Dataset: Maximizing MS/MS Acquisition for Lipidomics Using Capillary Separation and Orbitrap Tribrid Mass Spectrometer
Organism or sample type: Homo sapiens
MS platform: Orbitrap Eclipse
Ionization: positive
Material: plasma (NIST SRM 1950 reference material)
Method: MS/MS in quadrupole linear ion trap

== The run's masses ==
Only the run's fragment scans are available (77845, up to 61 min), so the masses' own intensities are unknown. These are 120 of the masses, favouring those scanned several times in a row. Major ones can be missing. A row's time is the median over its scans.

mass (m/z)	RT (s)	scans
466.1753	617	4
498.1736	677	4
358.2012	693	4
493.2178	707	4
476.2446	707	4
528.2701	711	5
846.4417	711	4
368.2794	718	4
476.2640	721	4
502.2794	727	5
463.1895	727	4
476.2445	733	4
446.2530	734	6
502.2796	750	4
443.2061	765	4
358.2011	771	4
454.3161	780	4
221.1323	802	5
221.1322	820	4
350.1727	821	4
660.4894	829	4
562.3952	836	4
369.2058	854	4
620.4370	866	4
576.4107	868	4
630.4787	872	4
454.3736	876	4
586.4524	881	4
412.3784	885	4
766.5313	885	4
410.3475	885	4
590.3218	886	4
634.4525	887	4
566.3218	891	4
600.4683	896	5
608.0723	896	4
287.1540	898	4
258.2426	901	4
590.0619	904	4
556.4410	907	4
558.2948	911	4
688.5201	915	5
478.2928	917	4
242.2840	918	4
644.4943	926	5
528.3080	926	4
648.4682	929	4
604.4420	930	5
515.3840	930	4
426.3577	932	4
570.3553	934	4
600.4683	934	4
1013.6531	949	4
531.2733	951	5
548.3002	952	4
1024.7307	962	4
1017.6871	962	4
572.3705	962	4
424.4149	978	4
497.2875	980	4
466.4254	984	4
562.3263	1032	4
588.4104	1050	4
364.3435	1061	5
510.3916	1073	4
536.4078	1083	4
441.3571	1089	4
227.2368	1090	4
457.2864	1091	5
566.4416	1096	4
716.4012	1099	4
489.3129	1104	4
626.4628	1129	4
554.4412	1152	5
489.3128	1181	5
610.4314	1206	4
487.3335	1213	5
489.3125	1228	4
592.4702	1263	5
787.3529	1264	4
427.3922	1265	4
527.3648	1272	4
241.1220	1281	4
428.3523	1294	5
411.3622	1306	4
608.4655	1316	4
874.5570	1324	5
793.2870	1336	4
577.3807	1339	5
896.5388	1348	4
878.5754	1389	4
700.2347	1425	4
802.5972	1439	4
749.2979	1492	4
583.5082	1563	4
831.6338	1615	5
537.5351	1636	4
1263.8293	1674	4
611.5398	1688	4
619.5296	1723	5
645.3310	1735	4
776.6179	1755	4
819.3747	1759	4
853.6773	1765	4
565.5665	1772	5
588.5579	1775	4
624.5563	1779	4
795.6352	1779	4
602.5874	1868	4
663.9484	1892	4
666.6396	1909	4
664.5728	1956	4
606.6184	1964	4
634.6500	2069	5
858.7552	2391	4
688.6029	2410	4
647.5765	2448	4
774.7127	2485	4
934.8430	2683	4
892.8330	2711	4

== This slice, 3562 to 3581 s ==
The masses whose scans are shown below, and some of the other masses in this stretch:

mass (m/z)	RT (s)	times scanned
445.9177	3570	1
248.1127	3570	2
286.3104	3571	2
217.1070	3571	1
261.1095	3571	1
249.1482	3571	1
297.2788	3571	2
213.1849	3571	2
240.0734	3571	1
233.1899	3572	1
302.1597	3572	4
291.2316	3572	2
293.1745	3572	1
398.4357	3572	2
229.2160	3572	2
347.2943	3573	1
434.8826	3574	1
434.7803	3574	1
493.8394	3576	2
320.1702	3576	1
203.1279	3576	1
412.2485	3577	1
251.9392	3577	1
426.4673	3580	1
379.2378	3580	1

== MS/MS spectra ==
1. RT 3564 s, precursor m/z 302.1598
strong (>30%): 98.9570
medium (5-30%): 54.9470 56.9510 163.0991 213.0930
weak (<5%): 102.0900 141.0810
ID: Composition C14H24NO6+; not identified further. This scan alone may not settle the call. Much of the strong signal is not assigned to this ion.

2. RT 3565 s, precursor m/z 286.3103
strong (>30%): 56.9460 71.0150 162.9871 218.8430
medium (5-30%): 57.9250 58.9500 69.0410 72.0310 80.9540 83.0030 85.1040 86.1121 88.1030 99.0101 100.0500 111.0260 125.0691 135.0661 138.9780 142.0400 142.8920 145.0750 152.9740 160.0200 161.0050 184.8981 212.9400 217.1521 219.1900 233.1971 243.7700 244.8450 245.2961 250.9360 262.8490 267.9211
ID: Tentative composition C18H40NO+. Much of the strong signal is not assigned to this ion.

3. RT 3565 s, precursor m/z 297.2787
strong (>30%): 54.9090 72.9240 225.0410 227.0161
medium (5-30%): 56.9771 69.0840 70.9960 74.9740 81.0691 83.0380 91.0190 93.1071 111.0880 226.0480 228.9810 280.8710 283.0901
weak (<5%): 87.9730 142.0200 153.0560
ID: Tentative composition C19H37O2+. Much of the strong signal is not assigned to this ion.

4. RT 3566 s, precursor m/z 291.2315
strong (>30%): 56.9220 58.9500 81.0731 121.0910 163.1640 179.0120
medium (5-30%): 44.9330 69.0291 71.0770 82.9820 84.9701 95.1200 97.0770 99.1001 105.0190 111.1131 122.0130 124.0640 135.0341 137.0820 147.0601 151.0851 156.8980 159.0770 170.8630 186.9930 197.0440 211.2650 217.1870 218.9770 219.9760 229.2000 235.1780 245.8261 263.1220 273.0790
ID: Losses from the precursor: HPO3 to 211.2650. Formula: undetermined. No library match.

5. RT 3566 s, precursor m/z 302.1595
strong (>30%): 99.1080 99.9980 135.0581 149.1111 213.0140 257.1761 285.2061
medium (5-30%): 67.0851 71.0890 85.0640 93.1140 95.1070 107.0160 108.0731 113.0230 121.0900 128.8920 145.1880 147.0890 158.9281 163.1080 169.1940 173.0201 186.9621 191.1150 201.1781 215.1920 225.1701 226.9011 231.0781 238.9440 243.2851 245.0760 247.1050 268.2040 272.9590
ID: Composition C14H24NO6+; not identified further. This scan alone may not settle the call. Much of the strong signal is not assigned to this ion.

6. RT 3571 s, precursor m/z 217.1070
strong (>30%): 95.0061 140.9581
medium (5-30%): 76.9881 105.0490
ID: Tentative composition C10H17O5+. This ion alone may not settle the call. Much of the strong signal is not assigned to this ion.

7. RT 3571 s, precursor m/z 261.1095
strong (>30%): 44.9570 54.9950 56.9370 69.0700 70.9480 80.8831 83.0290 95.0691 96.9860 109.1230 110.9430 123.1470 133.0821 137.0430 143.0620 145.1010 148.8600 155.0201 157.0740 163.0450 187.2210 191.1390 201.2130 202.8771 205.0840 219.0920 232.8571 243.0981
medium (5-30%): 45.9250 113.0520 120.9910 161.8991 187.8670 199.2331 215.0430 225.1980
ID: Losses from the precursor: H2O to 243.0981. Formula: undetermined. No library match.

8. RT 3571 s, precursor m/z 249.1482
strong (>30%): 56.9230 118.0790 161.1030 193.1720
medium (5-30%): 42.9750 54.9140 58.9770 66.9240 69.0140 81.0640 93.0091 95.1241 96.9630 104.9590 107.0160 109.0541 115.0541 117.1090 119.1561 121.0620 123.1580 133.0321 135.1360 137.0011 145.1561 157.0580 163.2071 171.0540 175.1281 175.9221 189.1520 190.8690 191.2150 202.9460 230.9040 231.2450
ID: Tentative composition C15H21O3+. This scan alone may not settle the call. Much of the strong signal is not assigned to this ion.

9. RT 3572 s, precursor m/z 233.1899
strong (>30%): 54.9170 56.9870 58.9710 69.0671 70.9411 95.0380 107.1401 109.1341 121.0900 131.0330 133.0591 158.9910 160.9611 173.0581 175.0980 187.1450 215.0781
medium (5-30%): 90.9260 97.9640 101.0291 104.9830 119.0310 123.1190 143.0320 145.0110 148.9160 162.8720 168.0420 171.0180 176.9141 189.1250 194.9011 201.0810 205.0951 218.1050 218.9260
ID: Tentative composition C16H25O+. Much of the strong signal is not assigned to this ion.

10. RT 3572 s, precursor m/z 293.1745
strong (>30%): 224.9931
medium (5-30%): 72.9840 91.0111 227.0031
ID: Tentative composition C17H25O4+. This ion alone may not settle the call. Much of the strong signal is not assigned to this ion.

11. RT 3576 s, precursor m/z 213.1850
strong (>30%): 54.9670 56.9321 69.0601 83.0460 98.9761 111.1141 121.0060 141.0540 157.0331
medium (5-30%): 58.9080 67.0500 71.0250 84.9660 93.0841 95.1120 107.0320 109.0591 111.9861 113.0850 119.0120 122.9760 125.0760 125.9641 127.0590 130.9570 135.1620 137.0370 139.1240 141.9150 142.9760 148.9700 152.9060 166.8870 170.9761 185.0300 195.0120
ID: Tentative composition C13H25O2+. Much of the strong signal is not assigned to this ion.

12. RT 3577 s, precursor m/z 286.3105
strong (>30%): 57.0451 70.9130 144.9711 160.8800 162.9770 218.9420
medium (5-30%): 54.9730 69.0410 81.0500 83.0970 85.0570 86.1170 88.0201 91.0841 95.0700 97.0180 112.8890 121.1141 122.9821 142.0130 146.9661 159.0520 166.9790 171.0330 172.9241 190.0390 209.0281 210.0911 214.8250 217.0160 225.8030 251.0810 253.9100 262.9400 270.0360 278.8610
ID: Tentative composition C18H40NO+. Much of the strong signal is not assigned to this ion.

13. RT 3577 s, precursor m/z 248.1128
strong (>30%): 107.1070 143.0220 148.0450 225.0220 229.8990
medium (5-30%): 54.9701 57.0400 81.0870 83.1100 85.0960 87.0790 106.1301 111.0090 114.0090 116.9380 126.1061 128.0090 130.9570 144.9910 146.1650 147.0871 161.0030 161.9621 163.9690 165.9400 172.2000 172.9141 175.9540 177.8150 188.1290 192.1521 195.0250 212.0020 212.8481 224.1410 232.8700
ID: Tentative composition C10H18NO6+. Much of the strong signal is not assigned to this ion.

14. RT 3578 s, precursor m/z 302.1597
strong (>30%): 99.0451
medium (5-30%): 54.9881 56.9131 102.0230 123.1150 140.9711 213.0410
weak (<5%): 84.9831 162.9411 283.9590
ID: Composition C14H24NO6+; not identified further. This scan alone may not settle the call.

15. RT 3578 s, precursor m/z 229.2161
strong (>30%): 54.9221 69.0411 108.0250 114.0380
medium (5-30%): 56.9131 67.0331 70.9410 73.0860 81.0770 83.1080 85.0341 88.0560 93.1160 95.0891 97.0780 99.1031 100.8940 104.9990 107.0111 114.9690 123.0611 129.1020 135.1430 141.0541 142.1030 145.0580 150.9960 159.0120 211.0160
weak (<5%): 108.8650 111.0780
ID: Formula: undetermined. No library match.

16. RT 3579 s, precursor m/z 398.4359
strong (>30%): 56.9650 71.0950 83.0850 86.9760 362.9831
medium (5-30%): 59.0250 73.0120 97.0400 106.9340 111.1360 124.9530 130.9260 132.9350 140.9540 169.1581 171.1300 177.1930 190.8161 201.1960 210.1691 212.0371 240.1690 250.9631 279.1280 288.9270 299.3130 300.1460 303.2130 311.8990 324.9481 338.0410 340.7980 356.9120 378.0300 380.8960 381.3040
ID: Formula: undetermined. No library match.

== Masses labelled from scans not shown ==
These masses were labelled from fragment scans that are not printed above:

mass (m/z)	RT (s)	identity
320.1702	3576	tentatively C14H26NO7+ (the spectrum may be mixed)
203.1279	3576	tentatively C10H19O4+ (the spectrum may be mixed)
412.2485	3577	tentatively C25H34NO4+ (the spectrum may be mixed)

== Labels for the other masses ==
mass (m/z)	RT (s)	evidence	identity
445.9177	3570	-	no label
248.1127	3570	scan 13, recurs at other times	tentatively C10H18NO6+ (the spectrum may be mixed) (perhaps background, or a peak's tail)
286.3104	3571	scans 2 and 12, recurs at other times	tentatively C18H40NO+ (the spectrum may be mixed) (perhaps background, or a peak's tail)
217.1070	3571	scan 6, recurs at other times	tentatively C10H17O5+ (the spectrum may be mixed) (perhaps background, or a peak's tail)
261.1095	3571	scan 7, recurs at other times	no label (perhaps background, or a peak's tail)
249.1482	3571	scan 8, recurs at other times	tentatively C15H21O3+ (the spectrum may be mixed) (perhaps background, or a peak's tail)
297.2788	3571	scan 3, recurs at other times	tentatively C19H37O2+ (the spectrum may be mixed) (perhaps background, or a peak's tail)
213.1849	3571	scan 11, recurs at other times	tentatively C13H25O2+ (the spectrum may be mixed) (perhaps background, or a peak's tail)
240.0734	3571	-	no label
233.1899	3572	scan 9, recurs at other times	tentatively C16H25O+ (the spectrum may be mixed) (perhaps background, or a peak's tail)
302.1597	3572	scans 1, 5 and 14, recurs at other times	probably C14H24NO6+ (the spectrum may be mixed) (perhaps background, or a peak's tail)
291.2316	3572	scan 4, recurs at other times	no label (perhaps background, or a peak's tail)
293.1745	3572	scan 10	tentatively C17H25O4+ (the spectrum may be mixed)
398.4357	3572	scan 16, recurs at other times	no label (perhaps background, or a peak's tail)
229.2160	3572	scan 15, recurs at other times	no label (perhaps background, or a peak's tail)
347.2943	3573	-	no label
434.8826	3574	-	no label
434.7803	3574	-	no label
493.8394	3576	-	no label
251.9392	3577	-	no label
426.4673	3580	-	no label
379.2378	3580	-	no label